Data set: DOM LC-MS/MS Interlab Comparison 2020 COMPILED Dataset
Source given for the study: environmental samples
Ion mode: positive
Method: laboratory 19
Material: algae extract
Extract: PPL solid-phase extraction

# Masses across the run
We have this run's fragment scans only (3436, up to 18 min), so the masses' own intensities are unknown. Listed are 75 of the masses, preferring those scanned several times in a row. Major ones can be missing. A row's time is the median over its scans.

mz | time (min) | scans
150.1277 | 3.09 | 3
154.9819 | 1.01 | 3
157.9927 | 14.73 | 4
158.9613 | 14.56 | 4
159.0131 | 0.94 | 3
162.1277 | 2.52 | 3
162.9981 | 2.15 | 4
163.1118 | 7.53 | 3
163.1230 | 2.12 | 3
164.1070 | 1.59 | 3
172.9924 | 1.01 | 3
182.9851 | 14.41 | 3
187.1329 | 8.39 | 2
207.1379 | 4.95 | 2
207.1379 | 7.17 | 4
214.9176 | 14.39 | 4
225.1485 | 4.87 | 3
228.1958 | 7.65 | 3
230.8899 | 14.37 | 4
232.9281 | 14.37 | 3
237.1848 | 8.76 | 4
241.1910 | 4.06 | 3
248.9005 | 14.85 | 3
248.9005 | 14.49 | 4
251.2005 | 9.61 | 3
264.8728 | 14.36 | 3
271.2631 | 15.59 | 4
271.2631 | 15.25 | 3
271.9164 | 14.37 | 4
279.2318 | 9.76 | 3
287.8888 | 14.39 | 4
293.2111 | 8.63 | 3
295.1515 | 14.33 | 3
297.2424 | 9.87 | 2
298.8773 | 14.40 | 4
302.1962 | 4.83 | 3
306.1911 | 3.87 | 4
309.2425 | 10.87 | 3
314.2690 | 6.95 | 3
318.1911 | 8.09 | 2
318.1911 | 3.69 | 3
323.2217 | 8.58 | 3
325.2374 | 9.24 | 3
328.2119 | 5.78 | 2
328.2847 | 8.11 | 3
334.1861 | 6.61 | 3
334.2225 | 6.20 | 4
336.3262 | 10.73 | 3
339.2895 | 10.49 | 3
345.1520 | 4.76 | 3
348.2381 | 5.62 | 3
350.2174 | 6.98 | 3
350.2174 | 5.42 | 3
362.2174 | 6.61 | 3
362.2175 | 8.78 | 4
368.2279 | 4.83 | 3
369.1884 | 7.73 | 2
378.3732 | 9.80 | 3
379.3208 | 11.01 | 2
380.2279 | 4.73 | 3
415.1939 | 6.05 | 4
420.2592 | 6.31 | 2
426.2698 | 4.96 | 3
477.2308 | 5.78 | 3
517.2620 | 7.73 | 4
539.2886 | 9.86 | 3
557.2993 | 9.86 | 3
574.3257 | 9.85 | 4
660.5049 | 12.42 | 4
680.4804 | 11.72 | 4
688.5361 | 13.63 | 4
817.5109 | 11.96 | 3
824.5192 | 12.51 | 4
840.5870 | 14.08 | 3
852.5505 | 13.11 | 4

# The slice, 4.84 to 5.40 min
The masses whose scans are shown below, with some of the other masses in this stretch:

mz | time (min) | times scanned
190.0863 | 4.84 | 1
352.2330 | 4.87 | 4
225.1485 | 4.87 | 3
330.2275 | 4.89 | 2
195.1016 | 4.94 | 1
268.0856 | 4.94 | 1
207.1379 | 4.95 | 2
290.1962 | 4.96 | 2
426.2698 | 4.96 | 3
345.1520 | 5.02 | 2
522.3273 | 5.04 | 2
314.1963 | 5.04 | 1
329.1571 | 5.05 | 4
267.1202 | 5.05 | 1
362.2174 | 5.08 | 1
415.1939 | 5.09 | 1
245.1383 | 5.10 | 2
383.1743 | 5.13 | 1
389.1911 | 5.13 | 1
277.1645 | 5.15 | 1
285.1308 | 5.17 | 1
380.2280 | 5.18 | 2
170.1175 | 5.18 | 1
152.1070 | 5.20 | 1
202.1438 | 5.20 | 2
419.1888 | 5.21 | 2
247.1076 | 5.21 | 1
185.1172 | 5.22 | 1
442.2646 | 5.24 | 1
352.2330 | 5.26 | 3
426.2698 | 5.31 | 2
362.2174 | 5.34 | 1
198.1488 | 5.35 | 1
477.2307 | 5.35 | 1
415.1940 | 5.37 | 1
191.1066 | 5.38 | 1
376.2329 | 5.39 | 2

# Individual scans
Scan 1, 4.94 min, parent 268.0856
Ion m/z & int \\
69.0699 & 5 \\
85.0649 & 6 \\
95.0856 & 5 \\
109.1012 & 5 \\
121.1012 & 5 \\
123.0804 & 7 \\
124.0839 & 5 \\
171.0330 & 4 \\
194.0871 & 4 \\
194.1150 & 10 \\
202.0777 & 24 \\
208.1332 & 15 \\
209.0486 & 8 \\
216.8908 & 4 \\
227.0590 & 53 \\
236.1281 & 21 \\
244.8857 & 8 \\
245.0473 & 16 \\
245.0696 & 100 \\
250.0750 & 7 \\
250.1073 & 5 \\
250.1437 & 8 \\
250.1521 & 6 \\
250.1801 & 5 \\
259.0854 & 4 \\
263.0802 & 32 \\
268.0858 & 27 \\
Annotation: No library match. No formula scored well. Fragments with one fitting formula: 109.1012 C8H13+, 95.0856 C7H11+, 85.0649 C5H9O+.

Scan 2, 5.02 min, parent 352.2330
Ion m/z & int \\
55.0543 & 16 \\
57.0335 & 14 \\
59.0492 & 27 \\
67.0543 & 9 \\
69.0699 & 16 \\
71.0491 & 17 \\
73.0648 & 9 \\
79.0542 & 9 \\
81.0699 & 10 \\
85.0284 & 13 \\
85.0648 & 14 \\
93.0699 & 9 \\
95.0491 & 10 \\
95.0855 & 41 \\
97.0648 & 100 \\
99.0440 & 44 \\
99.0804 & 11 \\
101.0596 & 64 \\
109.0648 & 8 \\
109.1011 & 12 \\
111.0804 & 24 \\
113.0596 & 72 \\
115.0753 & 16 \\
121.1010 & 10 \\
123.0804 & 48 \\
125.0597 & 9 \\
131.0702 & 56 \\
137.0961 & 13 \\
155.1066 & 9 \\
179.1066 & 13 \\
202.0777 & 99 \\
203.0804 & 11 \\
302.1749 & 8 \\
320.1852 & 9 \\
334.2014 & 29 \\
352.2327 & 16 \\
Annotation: Likely formula C16H30O7 ([M+NH4]+, ion C16H34NO7+). Class: Organooxygen compounds.
Peaks:
m/z 55.0543 C4H7+
m/z 57.0335 C3H5O+
m/z 59.0492 C3H7O+
m/z 67.0543 C5H7+
m/z 69.0699 C5H9+
m/z 71.0491 C4H7O+
m/z 73.0648 C4H9O+
m/z 79.0542 C6H7+
m/z 81.0699 C6H9+
m/z 85.0284 C4H5O2+
m/z 85.0648 C5H9O+
m/z 93.0699 C7H9+
m/z 95.0491 C6H7O+
m/z 95.0855 C7H11+
m/z 97.0648 C6H9O+
m/z 99.0440 C5H7O2+
m/z 99.0804 C6H11O+
m/z 101.0596 C5H9O2+
m/z 109.0648 C7H9O+
m/z 109.1011 C8H13+
m/z 111.0804 C7H11O+
m/z 113.0596 C6H9O2+
m/z 115.0753 C6H11O2+
m/z 125.0597 C7H9O2+
m/z 131.0702 C6H11O3+
m/z 155.1066 C9H15O2+
m/z 179.1066 C11H15O2+
m/z 352.2327 C16H34NO7+ (precursor)

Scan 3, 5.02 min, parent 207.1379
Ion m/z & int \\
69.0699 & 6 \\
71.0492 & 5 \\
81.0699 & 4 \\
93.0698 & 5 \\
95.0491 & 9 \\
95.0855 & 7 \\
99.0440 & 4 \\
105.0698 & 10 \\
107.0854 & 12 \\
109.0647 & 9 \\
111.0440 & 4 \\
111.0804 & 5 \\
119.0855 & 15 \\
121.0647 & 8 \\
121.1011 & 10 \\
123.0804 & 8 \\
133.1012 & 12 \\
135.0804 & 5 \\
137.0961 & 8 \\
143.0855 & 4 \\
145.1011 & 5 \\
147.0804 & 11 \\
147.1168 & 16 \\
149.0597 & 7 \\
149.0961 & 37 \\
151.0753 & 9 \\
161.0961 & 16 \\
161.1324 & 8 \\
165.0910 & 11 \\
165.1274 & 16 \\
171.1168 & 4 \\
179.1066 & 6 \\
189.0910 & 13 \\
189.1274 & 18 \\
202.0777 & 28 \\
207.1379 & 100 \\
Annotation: Likely formula C13H18O2 ([M+H]+, ion C13H19O2+).
Peaks:
m/z 69.0699 C5H9+
m/z 71.0492 C4H7O+
m/z 81.0699 C6H9+
m/z 93.0698 C7H9+
m/z 95.0491 C6H7O+
m/z 95.0855 C7H11+
m/z 99.0440 C5H7O2+
m/z 105.0698 C8H9+
m/z 107.0854 C8H11+
m/z 109.0647 C7H9O+ loss of C6H10O
m/z 111.0440 C6H7O2+ loss of C7H12
m/z 111.0804 C7H11O+ loss of C6H8O
m/z 119.0855 C9H11+ loss of C4H8O2
m/z 121.0647 C8H9O+ loss of C5H10O
m/z 133.1012 C10H13+ loss of C3H6O2
m/z 135.0804 C9H11O+ loss of C4H8O
m/z 143.0855 C11H11+
m/z 145.1011 C11H13+ loss of C2H6O2
m/z 147.0804 C10H11O+ loss of C3H8O
m/z 147.1168 C11H15+ loss of C2H4O2
m/z 149.0597 C9H9O2+ loss of C4H10
m/z 149.0961 C10H13O+ loss of C3H6O
m/z 151.0753 C9H11O2+ loss of C4H8
m/z 161.0961 C11H13O+ loss of C2H6O
m/z 161.1324 C12H17+ loss of CH2O2
m/z 165.0910 C10H13O2+ loss of C3H6
m/z 165.1274 C11H17O+ loss of C2H2O
m/z 171.1168 C13H15+ loss of 2 H2O
m/z 179.1066 C11H15O2+ loss of C2H4
m/z 189.1274 C13H17O+ loss of H2O
m/z 207.1379 C13H19O2+ (precursor)
Ranked candidates for C13H18O2 [M+H]+:
4-Oxo-b-ionone, CC(=O)C=CC1=C(C)C(=O)CCC1(C)C: 0.07
CC1=CCC2(O1)C(C)=CC(=O)CC2(C)C: 0.06
3,5,5-trimethyl-4-[(E)-3-oxobut-1-enyl]cyclohex-3-en-1-one, CC(=O)C=CC1=C(C)CC(=O)CC1(C)C: 0.05
not listed: 0.82

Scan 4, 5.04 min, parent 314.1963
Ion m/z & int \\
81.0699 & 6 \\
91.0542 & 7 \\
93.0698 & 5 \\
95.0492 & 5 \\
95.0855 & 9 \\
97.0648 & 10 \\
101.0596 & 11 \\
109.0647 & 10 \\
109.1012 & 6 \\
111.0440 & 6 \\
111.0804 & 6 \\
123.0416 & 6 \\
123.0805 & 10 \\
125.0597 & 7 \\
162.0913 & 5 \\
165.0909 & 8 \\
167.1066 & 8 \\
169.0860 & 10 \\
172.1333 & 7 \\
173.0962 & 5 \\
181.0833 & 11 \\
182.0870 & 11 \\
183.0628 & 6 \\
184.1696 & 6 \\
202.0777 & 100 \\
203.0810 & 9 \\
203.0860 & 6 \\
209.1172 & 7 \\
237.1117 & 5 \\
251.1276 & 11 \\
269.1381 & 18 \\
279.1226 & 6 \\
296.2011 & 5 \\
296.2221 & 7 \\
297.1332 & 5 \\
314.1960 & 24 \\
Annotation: Tentative composition C16H28NO5+.

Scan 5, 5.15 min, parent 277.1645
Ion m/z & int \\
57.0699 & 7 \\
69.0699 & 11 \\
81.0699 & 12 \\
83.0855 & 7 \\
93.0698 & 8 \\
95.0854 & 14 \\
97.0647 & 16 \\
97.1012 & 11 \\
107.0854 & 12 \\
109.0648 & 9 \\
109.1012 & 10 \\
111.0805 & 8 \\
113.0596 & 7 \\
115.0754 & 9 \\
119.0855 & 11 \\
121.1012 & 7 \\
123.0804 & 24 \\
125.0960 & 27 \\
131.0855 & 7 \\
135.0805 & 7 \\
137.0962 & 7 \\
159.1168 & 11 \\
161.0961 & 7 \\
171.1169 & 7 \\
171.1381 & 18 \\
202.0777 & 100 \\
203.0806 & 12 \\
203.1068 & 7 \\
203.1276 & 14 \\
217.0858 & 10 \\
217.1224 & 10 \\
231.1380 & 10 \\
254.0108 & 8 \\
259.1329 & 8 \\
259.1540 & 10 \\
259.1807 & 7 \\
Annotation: Likely formula C13H24O6 ([M+H]+, ion C13H25O6+).
Peaks:
m/z 57.0699 C4H9+
m/z 69.0699 C5H9+
m/z 81.0699 C6H9+
m/z 83.0855 C6H11+
m/z 93.0698 C7H9+
m/z 95.0854 C7H11+
m/z 97.0647 C6H9O+
m/z 97.1012 C7H13+
m/z 107.0854 C8H11+
m/z 109.0648 C7H9O+
m/z 109.1012 C8H13+
m/z 111.0805 C7H11O+
m/z 113.0596 C6H9O2+
m/z 115.0754 C6H11O2+
m/z 119.0855 C9H11+
m/z 131.0855 C10H11+
m/z 135.0805 C9H11O+
m/z 159.1168 C12H15+
m/z 161.0961 C11H13O+
m/z 171.1381 C10H19O2+
m/z 203.1276 C10H19O4+ loss of C3H6O2
m/z 259.1540 C13H23O5+ loss of H2O

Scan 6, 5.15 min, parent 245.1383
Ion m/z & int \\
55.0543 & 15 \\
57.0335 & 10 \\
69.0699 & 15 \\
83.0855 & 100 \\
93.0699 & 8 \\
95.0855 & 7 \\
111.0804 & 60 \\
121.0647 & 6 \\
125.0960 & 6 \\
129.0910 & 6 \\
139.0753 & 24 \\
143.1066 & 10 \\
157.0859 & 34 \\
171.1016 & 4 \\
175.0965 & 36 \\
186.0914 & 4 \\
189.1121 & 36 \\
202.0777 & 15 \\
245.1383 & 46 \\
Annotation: Likely formula C12H20O5 ([M+H]+, ion C12H21O5+).
Peaks:
m/z 55.0543 C4H7+
m/z 57.0335 C3H5O+
m/z 69.0699 C5H9+
m/z 83.0855 C6H11+
m/z 93.0699 C7H9+
m/z 95.0855 C7H11+
m/z 111.0804 C7H11O+
m/z 121.0647 C8H9O+
m/z 129.0910 C7H13O2+
m/z 139.0753 C8H11O2+
m/z 143.1066 C8H15O2+
m/z 157.0859 C8H13O3+ loss of C4H8O2
m/z 171.1016 C9H15O3+ loss of C3H6O2
m/z 175.0965 C8H15O4+ loss of C4H6O
m/z 189.1121 C9H17O4+ loss of C3H4O
m/z 245.1383 C12H21O5+ (precursor)

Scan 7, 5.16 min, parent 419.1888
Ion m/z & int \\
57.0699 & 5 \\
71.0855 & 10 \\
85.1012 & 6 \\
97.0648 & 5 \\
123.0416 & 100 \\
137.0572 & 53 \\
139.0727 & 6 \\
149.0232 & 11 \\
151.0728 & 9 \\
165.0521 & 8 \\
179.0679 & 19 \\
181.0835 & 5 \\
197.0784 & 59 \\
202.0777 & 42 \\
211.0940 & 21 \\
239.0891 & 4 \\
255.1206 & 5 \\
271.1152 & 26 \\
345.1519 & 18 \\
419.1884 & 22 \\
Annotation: Tentative composition C17H32NaO10+. This ion alone may not settle the call.
Peaks:
m/z 57.0699 C4H9+
m/z 71.0855 C5H11+
m/z 85.1012 C6H13+
m/z 97.0648 C6H9O+
m/z 123.0416 C5H8NaO2+
m/z 137.0572 C6H10NaO2+
m/z 139.0727 C6H12NaO2+
m/z 149.0232 C8H5O3+
m/z 151.0728 C7H12NaO2+
m/z 165.0521 C7H10NaO3+
m/z 179.0679 C8H12NaO3+
m/z 181.0835 C8H14NaO3+
m/z 197.0784 C8H14NaO4+
m/z 211.0940 C9H16NaO4+
m/z 239.0891 C10H16NaO5+
m/z 255.1206 C11H20NaO5+
m/z 271.1152 C11H20NaO6+
m/z 345.1519 C14H26NaO8+ loss of C3H6O2
m/z 419.1884 C17H32NaO10+ (precursor)

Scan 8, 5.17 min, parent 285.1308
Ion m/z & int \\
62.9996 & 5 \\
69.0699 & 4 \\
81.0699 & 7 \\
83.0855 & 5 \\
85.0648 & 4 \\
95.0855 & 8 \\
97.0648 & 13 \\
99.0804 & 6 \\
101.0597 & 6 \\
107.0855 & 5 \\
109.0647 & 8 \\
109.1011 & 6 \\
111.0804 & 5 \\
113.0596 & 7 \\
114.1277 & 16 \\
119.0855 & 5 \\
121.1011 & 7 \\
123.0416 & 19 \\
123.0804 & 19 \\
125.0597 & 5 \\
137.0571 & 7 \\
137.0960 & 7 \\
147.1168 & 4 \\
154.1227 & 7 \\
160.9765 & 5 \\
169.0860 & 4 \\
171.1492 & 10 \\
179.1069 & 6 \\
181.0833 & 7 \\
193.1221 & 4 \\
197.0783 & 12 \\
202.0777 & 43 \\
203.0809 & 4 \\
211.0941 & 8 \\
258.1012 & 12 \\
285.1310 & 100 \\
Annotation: Tentative composition C12H22NaO6+. This ion alone may not settle the call.
Peaks:
m/z 69.0699 C5H9+
m/z 81.0699 C6H9+
m/z 83.0855 C6H11+
m/z 85.0648 C5H9O+
m/z 95.0855 C7H11+
m/z 97.0648 C6H9O+
m/z 99.0804 C6H11O+
m/z 101.0597 C5H9O2+
m/z 107.0855 C8H11+
m/z 109.0647 C7H9O+
m/z 109.1011 C8H13+
m/z 111.0804 C7H11O+
m/z 113.0596 C6H9O2+
m/z 119.0855 C9H11+
m/z 123.0416 C5H8NaO2+
m/z 125.0597 C7H9O2+
m/z 137.0571 C6H10NaO2+
m/z 147.1168 C11H15+
m/z 169.0860 C9H13O3+
m/z 179.1069 C11H15O2+
m/z 181.0833 C8H14NaO3+
m/z 193.1221 C12H17O2+
m/z 197.0783 C8H14NaO4+ loss of C4H8O2
m/z 211.0941 C9H16NaO4+ loss of C3H6O2
m/z 285.1310 C12H22NaO6+ (precursor)

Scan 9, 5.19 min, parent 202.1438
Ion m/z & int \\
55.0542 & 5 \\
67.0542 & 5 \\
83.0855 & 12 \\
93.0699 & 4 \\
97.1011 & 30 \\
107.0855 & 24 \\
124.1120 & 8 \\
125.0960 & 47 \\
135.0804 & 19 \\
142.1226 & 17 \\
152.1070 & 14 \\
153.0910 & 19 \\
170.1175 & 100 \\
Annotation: Composition C10H20NO3+; not identified further. Class: Fatty Acyls.
Peaks:
m/z 55.0542 C4H7+
m/z 67.0542 C5H7+
m/z 83.0855 C6H11+
m/z 93.0699 C7H9+
m/z 97.1011 C7H13+
m/z 107.0855 C8H11+
m/z 124.1120 C8H14N+ loss of C2H6O3
m/z 135.0804 C9H11O+
m/z 142.1226 C8H16NO+ loss of C2H4O2
m/z 152.1070 C9H14NO+
m/z 153.0910 C9H13O2+
m/z 170.1175 C9H16NO2+ loss of CH4O

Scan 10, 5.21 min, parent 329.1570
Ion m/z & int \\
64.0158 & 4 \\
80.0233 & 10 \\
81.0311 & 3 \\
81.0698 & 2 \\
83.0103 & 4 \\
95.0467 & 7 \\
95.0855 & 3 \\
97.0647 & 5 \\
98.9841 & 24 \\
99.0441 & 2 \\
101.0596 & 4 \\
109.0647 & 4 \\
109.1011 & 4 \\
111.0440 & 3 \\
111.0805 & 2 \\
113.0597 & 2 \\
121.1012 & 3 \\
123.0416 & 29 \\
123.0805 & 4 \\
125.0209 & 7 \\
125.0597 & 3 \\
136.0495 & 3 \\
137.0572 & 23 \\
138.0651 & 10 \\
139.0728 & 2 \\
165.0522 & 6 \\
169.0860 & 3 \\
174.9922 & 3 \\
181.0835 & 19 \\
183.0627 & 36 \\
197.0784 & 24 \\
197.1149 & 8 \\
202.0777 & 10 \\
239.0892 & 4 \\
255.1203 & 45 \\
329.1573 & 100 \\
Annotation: Likely formula C14H26O7 ([M+Na]+, ion C14H26NaO7+).
Peaks:
m/z 81.0311 C3H6NaO+
m/z 81.0698 C6H9+
m/z 83.0103 C2H4NaO2+
m/z 95.0467 C4H8NaO+
m/z 95.0855 C7H11+
m/z 97.0647 C6H9O+
m/z 99.0441 C5H7O2+
m/z 101.0596 C5H9O2+
m/z 109.0647 C7H9O+
m/z 109.1011 C8H13+
m/z 111.0440 C6H7O2+
m/z 111.0805 C7H11O+
m/z 113.0597 C6H9O2+
m/z 123.0416 C5H8NaO2+
m/z 125.0209 C4H6NaO3+
m/z 125.0597 C7H9O2+
m/z 137.0572 C6H10NaO2+
m/z 139.0728 C6H12NaO2+
m/z 165.0522 C7H10NaO3+
m/z 169.0860 C9H13O3+
m/z 181.0835 C8H14NaO3+
m/z 183.0627 C7H12NaO4+
m/z 197.0784 C8H14NaO4+
m/z 197.1149 C9H18NaO3+
m/z 239.0892 C10H16NaO5+ loss of C4H10O2
m/z 255.1203 C11H20NaO5+ loss of C3H6O2
m/z 329.1573 C14H26NaO7+ (precursor)

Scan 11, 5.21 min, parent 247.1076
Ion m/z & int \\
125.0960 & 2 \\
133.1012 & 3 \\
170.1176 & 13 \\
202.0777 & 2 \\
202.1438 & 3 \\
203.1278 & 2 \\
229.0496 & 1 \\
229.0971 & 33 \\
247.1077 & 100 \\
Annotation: Likely formula C13H14N2O3 ([M+H]+, ion C13H15N2O3+).
Peaks:
m/z 133.1012 C10H13+
m/z 229.0971 C13H13N2O2+ loss of H2O
m/z 247.1077 C13H15N2O3+ (precursor)
Ranked candidates for C13H14N2O3 [M+H]+:
Caerulomycin G, COc1cc(CO)nc(-c2ccccn2)c1OC: 0.21
not listed: 0.79

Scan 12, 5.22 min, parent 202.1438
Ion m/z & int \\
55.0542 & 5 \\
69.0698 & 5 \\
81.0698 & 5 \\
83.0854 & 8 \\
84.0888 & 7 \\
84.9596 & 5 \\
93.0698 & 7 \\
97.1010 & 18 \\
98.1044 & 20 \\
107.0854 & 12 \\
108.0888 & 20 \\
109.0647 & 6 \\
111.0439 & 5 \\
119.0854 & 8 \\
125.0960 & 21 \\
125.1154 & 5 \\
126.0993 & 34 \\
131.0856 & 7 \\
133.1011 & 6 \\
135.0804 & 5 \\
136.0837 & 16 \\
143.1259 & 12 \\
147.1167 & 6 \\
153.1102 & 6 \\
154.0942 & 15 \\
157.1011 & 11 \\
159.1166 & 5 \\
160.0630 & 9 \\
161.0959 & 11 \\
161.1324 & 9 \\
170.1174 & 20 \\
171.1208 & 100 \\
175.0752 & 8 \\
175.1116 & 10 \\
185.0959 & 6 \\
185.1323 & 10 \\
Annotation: Composition C10H20NO3+; not identified further. Much of the strong signal is not assigned to this ion.

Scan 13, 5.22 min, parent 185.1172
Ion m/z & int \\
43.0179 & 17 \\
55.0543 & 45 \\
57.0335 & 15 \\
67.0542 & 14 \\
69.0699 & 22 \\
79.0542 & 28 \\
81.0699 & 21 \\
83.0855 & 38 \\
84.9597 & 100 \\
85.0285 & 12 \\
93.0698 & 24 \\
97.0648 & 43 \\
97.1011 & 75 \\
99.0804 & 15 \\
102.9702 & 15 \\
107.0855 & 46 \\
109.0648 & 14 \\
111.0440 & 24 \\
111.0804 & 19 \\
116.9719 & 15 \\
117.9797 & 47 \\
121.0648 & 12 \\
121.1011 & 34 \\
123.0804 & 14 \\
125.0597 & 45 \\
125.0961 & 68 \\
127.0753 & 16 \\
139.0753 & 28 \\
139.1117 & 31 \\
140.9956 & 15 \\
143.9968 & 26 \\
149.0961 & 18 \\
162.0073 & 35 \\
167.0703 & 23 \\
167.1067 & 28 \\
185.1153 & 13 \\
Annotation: Composition C10H17O3+; not identified further.
Peaks:
m/z 43.0179 C2H3O+
m/z 55.0543 C4H7+
m/z 57.0335 C3H5O+
m/z 67.0542 C5H7+
m/z 69.0699 C5H9+
m/z 79.0542 C6H7+
m/z 81.0699 C6H9+
m/z 83.0855 C6H11+
m/z 85.0285 C4H5O2+
m/z 93.0698 C7H9+ loss of C3H8O3
m/z 97.0648 C6H9O+ loss of C4H8O2
m/z 97.1011 C7H13+ loss of C3H4O3
m/z 99.0804 C6H11O+ loss of C4H6O2
m/z 107.0855 C8H11+ loss of C2H6O3
m/z 109.0648 C7H9O+ loss of C3H8O2
m/z 111.0440 C6H7O2+ loss of C4H10O
m/z 111.0804 C7H11O+ loss of C3H6O2
m/z 121.0648 C8H9O+
m/z 125.0597 C7H9O2+ loss of C3H8O
m/z 127.0753 C7H11O2+ loss of C3H6O
m/z 139.0753 C8H11O2+ loss of C2H6O
m/z 139.1117 C9H15O+ loss of CH2O2
m/z 149.0961 C10H13O+ loss of 2 H2O
m/z 167.1067 C10H15O2+ loss of H2O
m/z 185.1153 C10H17O3+ (precursor)

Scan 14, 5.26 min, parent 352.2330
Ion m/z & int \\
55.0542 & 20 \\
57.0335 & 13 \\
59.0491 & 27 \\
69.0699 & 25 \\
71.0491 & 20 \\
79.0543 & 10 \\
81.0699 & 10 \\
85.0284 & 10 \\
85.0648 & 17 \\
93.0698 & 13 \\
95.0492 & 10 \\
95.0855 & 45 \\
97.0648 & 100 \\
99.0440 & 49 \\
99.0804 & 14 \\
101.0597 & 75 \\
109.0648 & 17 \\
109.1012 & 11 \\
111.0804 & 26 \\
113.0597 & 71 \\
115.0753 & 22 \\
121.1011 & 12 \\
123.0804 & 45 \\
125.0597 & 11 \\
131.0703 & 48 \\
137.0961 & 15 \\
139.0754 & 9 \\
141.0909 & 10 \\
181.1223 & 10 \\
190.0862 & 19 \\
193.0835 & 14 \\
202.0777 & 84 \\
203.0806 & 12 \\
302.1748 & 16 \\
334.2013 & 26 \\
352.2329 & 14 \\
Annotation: Likely formula C16H30O7 ([M+NH4]+, ion C16H34NO7+).
Peaks:
m/z 55.0542 C4H7+
m/z 57.0335 C3H5O+
m/z 59.0491 C3H7O+
m/z 69.0699 C5H9+
m/z 71.0491 C4H7O+
m/z 79.0543 C6H7+
m/z 81.0699 C6H9+
m/z 85.0284 C4H5O2+
m/z 85.0648 C5H9O+
m/z 93.0698 C7H9+
m/z 95.0492 C6H7O+
m/z 95.0855 C7H11+
m/z 97.0648 C6H9O+
m/z 99.0440 C5H7O2+
m/z 99.0804 C6H11O+
m/z 101.0597 C5H9O2+
m/z 109.0648 C7H9O+
m/z 109.1012 C8H13+
m/z 111.0804 C7H11O+
m/z 113.0597 C6H9O2+
m/z 115.0753 C6H11O2+
m/z 125.0597 C7H9O2+
m/z 131.0703 C6H11O3+
m/z 139.0754 C8H11O2+
m/z 141.0909 C8H13O2+
m/z 181.1223 C11H17O2+
m/z 190.0862 C11H12NO2+
m/z 352.2329 C16H34NO7+ (precursor)

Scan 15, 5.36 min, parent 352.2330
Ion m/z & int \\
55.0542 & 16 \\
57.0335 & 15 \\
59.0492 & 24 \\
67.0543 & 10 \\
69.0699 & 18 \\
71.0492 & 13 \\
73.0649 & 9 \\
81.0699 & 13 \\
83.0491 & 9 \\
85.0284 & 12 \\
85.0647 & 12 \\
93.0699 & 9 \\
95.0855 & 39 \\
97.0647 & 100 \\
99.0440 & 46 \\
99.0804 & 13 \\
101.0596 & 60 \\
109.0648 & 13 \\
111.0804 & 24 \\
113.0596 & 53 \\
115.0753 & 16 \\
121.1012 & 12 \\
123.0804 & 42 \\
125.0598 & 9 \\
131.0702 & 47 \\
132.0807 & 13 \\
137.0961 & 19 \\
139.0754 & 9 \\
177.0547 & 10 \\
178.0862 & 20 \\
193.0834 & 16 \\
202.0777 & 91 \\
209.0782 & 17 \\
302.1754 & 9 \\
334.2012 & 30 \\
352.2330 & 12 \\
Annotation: Composition C16H34NO7+; not identified further. Class: Organooxygen compounds.
Peaks:
m/z 55.0542 C4H7+
m/z 57.0335 C3H5O+
m/z 59.0492 C3H7O+
m/z 67.0543 C5H7+
m/z 69.0699 C5H9+
m/z 71.0492 C4H7O+
m/z 73.0649 C4H9O+
m/z 81.0699 C6H9+
m/z 83.0491 C5H7O+
m/z 85.0284 C4H5O2+
m/z 85.0647 C5H9O+
m/z 93.0699 C7H9+
m/z 95.0855 C7H11+
m/z 97.0647 C6H9O+
m/z 99.0440 C5H7O2+
m/z 99.0804 C6H11O+
m/z 101.0596 C5H9O2+
m/z 109.0648 C7H9O+
m/z 111.0804 C7H11O+
m/z 113.0596 C6H9O2+
m/z 115.0753 C6H11O2+
m/z 125.0598 C7H9O2+
m/z 131.0702 C6H11O3+
m/z 139.0754 C8H11O2+
m/z 177.0547 C10H9O3+
m/z 178.0862 C10H12NO2+
m/z 352.2330 C16H34NO7+ (precursor)

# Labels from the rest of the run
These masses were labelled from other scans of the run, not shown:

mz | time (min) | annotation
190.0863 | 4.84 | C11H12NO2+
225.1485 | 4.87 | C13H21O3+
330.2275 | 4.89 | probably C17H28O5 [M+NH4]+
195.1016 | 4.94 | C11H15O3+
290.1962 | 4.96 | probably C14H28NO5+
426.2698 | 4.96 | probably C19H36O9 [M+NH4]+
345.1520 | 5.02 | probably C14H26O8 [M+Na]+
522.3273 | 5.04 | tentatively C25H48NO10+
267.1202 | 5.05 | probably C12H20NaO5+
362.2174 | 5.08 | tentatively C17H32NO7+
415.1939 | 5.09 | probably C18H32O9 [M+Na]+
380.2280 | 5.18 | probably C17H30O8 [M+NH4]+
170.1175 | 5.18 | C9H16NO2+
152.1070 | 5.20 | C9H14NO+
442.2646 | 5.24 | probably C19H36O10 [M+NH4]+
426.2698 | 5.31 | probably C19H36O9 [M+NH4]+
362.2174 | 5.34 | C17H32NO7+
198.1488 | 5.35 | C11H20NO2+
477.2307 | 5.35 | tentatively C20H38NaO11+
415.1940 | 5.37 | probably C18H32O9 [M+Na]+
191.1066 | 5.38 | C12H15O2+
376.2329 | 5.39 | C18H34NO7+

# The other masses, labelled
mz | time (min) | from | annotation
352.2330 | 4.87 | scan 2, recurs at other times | probably C16H30O7 [M+NH4]+ (perhaps background, or a peak's tail)
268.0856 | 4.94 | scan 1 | not assigned
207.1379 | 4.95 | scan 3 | probably C13H18O2 [M+H]+
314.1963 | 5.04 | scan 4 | tentatively C16H28NO5+
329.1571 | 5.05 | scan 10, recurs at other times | probably C14H26O7 [M+Na]+ (perhaps background, or a peak's tail)
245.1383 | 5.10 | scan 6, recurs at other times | probably C12H20O5 [M+H]+ (perhaps background, or a peak's tail)
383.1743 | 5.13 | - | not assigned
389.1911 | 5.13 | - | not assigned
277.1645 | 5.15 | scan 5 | probably C13H24O6 [M+H]+
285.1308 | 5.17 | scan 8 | tentatively C12H22NaO6+
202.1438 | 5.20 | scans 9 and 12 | C10H20NO3+
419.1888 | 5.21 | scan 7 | tentatively C17H32NaO10+
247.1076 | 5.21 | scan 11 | probably C13H14N2O3 [M+H]+
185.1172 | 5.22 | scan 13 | C10H17O3+
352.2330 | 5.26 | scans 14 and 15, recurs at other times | probably C16H30O7 [M+NH4]+ (perhaps background, or a peak's tail)